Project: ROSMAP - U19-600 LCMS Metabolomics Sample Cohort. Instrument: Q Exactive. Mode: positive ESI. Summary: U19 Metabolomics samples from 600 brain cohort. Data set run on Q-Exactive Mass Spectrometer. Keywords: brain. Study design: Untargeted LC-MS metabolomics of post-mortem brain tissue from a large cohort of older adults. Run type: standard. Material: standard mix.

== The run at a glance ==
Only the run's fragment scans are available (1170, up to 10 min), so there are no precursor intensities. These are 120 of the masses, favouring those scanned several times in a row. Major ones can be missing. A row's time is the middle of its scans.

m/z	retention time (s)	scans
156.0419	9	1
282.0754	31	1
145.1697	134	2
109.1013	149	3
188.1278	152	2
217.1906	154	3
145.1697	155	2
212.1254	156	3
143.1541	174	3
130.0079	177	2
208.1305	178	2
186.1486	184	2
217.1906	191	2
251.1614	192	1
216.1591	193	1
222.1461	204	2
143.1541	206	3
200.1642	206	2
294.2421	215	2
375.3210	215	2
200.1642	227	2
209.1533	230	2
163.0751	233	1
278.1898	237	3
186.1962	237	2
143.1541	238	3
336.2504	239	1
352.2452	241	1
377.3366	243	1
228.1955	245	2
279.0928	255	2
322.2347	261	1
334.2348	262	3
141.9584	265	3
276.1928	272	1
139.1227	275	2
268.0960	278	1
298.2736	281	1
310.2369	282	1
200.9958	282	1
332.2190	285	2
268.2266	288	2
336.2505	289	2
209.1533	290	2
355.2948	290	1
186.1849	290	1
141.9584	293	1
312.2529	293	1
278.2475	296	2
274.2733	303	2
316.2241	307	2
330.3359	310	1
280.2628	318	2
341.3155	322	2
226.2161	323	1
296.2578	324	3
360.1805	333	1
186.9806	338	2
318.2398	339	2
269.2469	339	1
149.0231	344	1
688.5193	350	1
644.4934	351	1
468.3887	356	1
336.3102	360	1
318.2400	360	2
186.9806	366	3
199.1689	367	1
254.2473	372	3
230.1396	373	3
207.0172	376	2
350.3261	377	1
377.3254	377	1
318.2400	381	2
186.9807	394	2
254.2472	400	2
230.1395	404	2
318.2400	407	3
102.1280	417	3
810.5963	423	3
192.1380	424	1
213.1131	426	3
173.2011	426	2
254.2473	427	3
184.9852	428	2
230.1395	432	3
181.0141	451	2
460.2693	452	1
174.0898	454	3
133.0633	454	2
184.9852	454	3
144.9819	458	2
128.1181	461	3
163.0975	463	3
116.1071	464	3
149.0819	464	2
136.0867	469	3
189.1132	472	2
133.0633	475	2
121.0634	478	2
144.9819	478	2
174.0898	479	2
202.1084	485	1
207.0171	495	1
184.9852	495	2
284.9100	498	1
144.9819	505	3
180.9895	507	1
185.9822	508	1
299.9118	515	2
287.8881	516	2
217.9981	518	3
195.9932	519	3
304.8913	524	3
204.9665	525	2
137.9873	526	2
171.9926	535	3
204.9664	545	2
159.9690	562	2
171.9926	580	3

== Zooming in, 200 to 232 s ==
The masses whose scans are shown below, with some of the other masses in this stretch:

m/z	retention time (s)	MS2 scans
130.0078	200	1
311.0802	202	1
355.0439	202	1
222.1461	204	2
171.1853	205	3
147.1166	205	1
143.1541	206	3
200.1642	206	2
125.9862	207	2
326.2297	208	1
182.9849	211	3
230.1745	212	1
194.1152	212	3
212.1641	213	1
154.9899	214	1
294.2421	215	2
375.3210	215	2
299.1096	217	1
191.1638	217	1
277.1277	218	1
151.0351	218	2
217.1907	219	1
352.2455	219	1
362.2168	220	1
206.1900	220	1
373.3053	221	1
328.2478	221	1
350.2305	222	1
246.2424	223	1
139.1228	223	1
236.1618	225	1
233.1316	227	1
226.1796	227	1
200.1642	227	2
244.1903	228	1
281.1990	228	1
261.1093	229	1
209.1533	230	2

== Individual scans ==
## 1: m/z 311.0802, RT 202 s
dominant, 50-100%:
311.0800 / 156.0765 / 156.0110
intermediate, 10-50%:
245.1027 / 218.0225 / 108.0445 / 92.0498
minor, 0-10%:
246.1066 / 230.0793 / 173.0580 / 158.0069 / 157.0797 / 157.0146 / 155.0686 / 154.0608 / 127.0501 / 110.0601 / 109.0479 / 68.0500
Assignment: Peaks explained: 156.0765 C6H10N3O2+, 156.0110 C6H6NO2S+, 108.0445 C6H6NO+. Putatively Sulfadimethoxine (C12H14N4O4S, [M+H]+): COc1cc(NS(=O)(=O)c2ccc(N)cc2)nc(OC)n1 The spectrum does not separate it from Sulfadoxine (COc1ncnc(NS(=O)(=O)c2ccc(N)cc2)c1OC).

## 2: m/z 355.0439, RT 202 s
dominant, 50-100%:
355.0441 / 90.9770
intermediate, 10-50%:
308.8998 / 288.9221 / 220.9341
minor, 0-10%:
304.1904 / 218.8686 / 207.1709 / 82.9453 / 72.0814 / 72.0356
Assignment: Elutes with scan 1, and the two masses fit one molecule, C12H14N4O4S, as [M+H]+ there and [M+2Na-H]+ here. Without that clue: Likely inorganic or metal-containing ion. (p = 0.80)

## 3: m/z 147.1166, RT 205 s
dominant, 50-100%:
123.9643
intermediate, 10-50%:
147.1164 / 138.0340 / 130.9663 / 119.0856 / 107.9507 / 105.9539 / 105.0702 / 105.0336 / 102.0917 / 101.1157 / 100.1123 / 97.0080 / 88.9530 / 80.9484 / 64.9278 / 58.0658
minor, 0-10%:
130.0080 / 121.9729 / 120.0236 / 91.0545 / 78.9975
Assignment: Best ion formula, uncertain: C11H15+. Possibly formed in the source. Much of the strong signal is not assigned to this ion.

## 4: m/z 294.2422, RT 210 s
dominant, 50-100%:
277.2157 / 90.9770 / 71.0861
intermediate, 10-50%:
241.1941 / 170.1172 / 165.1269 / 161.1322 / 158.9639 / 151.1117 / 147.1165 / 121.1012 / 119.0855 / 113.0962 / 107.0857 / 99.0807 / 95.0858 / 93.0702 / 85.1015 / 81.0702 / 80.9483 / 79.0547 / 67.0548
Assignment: Best ion formula, uncertain: C18H32NO2+. (p = 0.85)

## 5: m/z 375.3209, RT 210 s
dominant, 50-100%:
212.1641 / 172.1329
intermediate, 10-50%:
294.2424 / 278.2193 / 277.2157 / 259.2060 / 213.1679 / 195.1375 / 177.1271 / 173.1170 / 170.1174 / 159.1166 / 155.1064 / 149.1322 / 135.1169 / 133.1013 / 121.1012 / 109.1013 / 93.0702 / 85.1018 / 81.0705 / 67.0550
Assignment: Candidate ion formulas, none certain: C20H43N2O4+, score 0.44. Low-mass fragments fit 173.1170 C9H17O3+, 159.1166 C12H15+, 155.1064 C9H15O2+, 149.1322 C11H17+, 109.1013 C8H13+.

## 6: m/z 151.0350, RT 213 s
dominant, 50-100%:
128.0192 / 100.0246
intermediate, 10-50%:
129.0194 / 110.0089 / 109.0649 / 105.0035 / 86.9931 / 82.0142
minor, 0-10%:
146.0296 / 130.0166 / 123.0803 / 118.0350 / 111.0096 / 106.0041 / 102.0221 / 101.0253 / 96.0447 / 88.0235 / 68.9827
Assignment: Probably not a sample metabolite as such: magnesium adduct ion, MgC5H7N2O2+. (p = 0.79)

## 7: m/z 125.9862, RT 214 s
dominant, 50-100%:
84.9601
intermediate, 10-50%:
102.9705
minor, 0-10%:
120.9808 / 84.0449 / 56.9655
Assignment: Probably not a sample metabolite as such: calcium adduct ion, CaC3H4NO2+. (p = 0.65)

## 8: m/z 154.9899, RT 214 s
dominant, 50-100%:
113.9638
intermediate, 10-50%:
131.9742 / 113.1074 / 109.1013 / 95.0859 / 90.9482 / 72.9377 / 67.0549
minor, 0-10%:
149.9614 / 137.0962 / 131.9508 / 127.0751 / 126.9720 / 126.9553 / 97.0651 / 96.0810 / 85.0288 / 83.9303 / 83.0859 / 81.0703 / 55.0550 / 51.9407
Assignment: Probably not a sample metabolite as such: iron adduct ion, FeC4H7N2O+. (p = 0.94)

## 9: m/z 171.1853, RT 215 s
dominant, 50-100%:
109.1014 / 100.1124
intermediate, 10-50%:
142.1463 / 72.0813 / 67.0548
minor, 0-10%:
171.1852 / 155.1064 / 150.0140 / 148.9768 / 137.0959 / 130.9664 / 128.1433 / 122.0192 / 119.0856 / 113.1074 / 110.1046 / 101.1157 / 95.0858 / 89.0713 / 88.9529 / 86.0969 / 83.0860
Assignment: Peaks explained: 100.1124 C6H14N+, 67.0548 C5H7+. Likely formula C10H22N2 ([M+H]+, ion C10H23N2+). (p = 0.84)

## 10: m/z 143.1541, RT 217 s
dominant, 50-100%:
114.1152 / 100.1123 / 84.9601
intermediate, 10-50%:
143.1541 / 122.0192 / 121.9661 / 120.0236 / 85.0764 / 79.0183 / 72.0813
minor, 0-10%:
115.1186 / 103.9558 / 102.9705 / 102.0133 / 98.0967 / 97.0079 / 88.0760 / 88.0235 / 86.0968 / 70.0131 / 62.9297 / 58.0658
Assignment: Assigned ions: 100.1123 C6H14N+, 86.0968 C5H12N+, 85.0764 C4H9N2+, 72.0813 C4H10N+. Likely formula C8H18N2 ([M+H]+, ion C8H19N2+). (p = 0.73)

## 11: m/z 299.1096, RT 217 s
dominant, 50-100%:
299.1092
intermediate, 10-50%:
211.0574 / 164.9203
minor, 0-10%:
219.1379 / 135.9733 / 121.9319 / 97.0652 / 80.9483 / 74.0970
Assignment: Best ion formula, uncertain: C12H20NaO7+. A better scan would help confirm this.

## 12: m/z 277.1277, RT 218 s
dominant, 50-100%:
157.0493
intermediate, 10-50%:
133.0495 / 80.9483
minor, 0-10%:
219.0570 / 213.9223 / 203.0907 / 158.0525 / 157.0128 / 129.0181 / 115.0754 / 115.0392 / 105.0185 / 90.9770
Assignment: Fragment formulas: 157.0493 C7H9O4+, 133.0495 C5H9O4+, 129.0181 C5H5O4+, 105.0185 C3H5O4+. [M+H]+ of C12H20O7, probably Triethyl citrate, CCOC(=O)CC(O)(CC(=O)OCC)C(=O)OCC. (p = 0.85).
Candidates for C12H20O7 [M+H]+, with the chance of each:
0.85 Triethyl citrate, CCOC(=O)CC(O)(CC(=O)OCC)C(=O)OCC
0.15 something else

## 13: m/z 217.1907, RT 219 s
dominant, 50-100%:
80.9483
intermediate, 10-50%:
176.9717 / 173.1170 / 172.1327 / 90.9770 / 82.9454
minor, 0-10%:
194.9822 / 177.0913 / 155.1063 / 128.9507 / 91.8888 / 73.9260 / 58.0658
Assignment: Best ion formula, uncertain: C11H25N2O2+. This ion alone may not settle the call. Much of the strong signal is not assigned to this ion.

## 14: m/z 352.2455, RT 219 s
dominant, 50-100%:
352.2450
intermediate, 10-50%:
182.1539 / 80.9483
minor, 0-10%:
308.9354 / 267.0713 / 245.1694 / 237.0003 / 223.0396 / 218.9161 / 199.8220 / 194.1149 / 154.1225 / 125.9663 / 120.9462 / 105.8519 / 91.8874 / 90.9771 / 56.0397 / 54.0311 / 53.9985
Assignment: Best ion formula, uncertain: C18H35NNaO4+. This ion alone may not settle the call.

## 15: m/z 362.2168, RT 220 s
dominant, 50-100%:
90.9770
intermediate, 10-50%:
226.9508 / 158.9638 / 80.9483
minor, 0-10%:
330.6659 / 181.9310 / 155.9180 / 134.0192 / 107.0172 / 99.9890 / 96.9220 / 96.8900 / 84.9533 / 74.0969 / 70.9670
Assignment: Ion formula C17H32NO7+; adduct and structure open. A better scan would help confirm this. Much of the strong signal is not assigned to this ion.

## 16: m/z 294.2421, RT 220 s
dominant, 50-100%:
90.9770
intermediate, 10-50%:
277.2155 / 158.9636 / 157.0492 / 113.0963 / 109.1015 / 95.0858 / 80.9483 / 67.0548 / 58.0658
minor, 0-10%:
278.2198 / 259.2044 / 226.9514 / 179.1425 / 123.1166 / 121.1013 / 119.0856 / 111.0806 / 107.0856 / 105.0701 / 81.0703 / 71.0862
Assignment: Ion formula C18H32NO2+; adduct and structure open. A better scan would help confirm this. Much of the strong signal is not assigned to this ion.

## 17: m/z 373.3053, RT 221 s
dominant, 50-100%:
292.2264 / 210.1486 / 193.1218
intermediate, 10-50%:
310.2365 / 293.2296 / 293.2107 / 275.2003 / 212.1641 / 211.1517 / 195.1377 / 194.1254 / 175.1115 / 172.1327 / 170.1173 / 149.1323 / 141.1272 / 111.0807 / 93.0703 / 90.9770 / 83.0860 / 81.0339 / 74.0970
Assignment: Best ion formula, uncertain: C20H41N2O4+. This ion alone may not settle the call. (p = 0.61)

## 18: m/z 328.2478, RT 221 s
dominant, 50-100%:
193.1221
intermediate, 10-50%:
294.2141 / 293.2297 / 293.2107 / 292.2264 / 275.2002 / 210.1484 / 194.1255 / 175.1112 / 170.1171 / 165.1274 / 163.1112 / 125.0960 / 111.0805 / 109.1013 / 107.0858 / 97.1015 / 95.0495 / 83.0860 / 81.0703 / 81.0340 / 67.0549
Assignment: Fragment formulas: 293.2107 C18H29O3+, 292.2264 C18H30NO2+, 210.1484 C12H20NO2+, 170.1171 C9H16NO2+, 83.0860 C6H11+, 81.0340 C5H5O+. Best ion formula, uncertain: C18H34NO4+. (p = 0.84)

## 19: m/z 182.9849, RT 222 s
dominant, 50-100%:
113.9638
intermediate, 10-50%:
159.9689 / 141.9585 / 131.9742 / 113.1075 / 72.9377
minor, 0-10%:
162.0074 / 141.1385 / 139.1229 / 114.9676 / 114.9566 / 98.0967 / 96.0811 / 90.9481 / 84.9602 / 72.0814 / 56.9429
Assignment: Likely inorganic or metal-containing ion. (p = 0.80)

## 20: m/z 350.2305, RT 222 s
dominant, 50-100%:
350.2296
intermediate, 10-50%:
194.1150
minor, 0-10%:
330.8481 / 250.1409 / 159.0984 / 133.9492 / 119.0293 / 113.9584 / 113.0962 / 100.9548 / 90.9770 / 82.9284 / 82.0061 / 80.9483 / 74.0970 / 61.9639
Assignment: Low-mass fragments fit 113.0962 C7H13O+, 74.0970 C4H12N+.

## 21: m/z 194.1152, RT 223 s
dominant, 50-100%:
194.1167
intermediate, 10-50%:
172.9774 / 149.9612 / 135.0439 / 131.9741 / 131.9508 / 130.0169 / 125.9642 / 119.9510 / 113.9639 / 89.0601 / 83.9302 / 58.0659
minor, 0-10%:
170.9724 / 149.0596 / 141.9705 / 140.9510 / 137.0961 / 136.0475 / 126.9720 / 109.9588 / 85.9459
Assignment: Likely inorganic or metal-containing ion. A better scan would help confirm this. (p = 0.78)

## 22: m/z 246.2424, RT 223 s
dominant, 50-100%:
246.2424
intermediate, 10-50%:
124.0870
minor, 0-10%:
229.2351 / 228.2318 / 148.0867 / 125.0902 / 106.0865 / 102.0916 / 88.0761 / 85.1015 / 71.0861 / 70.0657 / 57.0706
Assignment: Fragments: 228.2318 C14H30NO+, 57.0706 C4H9+. Ion formula C14H32NO2+; adduct and structure open. (p = 1.00)

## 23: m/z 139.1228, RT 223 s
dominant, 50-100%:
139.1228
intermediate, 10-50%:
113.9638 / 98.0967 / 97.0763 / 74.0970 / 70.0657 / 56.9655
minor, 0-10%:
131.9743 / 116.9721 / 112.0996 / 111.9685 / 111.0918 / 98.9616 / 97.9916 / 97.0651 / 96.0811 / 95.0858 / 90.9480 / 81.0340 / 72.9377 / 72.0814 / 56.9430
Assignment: Ion formula C8H15N2+; adduct and structure open. A better scan would help confirm this. (p = 0.97)

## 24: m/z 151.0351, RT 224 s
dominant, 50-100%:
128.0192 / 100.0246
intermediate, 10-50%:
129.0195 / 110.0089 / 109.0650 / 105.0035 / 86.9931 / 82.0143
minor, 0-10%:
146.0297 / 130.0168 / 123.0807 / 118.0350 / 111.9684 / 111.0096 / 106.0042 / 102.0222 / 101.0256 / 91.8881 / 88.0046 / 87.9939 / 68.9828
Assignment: Probably not a sample metabolite as such: magnesium adduct ion, MgC5H7N2O2+. (p = 0.79)

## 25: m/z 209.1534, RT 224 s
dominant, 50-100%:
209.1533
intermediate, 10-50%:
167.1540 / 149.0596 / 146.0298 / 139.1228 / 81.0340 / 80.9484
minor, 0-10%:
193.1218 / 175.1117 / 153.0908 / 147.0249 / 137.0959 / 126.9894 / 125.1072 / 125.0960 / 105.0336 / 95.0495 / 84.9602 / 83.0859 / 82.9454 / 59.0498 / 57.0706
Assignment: Fragments: 81.0340 C5H5O+, 57.0706 C4H9+. Best ion formula, uncertain: C13H21O2+.

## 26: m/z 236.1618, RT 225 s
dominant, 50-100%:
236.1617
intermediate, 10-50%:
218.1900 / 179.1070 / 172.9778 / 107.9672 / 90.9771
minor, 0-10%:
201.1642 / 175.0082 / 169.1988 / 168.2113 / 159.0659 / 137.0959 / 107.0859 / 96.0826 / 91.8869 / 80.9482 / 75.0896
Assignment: Likely inorganic or metal-containing ion. A better scan would help confirm this. (p = 0.78)

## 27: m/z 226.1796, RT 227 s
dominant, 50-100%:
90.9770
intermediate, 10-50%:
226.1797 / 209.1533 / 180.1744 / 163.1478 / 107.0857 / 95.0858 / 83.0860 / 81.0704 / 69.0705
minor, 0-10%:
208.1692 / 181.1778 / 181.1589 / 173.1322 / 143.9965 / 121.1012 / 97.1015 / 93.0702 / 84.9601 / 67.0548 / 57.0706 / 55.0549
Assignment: Fragments: 209.1533 C13H21O2+, 180.1744 C12H22N+, 81.0704 C6H9+. Best ion formula, uncertain: C13H24NO2+. (p = 0.88)

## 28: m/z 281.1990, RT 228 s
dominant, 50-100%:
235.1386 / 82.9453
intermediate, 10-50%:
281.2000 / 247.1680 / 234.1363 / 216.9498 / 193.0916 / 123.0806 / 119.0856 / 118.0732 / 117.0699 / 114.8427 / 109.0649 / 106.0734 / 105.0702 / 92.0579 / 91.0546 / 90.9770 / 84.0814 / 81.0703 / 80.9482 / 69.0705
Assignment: Low-mass fragments fit 119.0856 C9H11+, 117.0699 C9H9+, 105.0702 C8H9+, 91.0546 C7H7+, 81.0703 C6H9+. Commonly read as 91.0546 (benzyl or tropylium), though other structures fit.

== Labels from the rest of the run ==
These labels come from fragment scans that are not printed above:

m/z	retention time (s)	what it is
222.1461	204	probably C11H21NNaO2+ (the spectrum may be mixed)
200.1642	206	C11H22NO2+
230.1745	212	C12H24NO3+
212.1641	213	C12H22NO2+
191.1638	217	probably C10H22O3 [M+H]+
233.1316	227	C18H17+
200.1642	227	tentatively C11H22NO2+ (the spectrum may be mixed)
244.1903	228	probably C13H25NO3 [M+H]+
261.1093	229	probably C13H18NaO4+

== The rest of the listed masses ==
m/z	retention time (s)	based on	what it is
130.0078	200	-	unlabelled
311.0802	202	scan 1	putatively Sulfadimethoxine or an isomer, C12H14N4O4S [M+H]+, often an added standard
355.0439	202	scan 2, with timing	probably [M+2Na-H]+ of the molecule that gives 311.0802 (putatively Sulfadimethoxine or an isomer), often an added standard
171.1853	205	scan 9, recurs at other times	probably C10H22N2 [M+H]+ (perhaps background, or a peak's tail)
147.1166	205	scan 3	tentatively C11H15+ (the spectrum may be mixed)
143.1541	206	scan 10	probably C8H18N2 [M+H]+
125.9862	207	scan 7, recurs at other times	probably a calcium adduct ion (perhaps background, or a peak's tail)
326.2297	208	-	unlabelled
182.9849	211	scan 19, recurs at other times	probably an inorganic or metal-containing ion (perhaps background, or a peak's tail)
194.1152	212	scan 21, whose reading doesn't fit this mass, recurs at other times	unlabelled (perhaps background, or a peak's tail)
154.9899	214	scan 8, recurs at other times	probably an iron adduct ion (perhaps background, or a peak's tail)
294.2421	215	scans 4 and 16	tentatively C18H32NO2+
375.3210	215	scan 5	unlabelled
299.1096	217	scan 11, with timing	probably [M+Na]+ of the molecule that gives 277.1277 (likely Triethyl citrate), usually a lab contaminant
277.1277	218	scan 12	likely Triethyl citrate, C12H20O7 [M+H]+, usually a lab contaminant
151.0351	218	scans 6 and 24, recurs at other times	probably a magnesium adduct ion (perhaps background, or a peak's tail)
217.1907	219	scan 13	tentatively C11H25N2O2+ (the spectrum may be mixed)
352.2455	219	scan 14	tentatively C18H35NNaO4+
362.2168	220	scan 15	probably C17H32NO7+ (the spectrum may be mixed)
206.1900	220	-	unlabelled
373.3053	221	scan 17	tentatively C20H41N2O4+
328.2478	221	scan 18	tentatively C18H34NO4+
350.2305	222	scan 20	unlabelled
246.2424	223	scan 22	C14H32NO2+
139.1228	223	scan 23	probably C8H15N2+
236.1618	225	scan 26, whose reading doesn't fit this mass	unlabelled
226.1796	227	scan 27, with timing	probably [M+H-H2O]+ of the molecule that gives 244.1903 (C13H25NO3)
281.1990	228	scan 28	unlabelled
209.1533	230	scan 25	tentatively C13H21O2+

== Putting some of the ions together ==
- At 202 s, 2 masses probably come from one molecule, putatively Sulfadimethoxine or an isomer (C12H14N4O4S), often an added standard: 311.0802 [M+H]+ and 355.0439 [M+2Na-H]+.
- At 218 s, 2 masses probably come from one molecule, likely Triethyl citrate (C12H20O7), usually a lab contaminant: 277.1277 [M+H]+ and 299.1096 [M+Na]+.
- At 228 s, 2 masses probably come from one molecule, C13H25NO3: 244.1903 [M+H]+ and 226.1796 [M+H-H2O]+.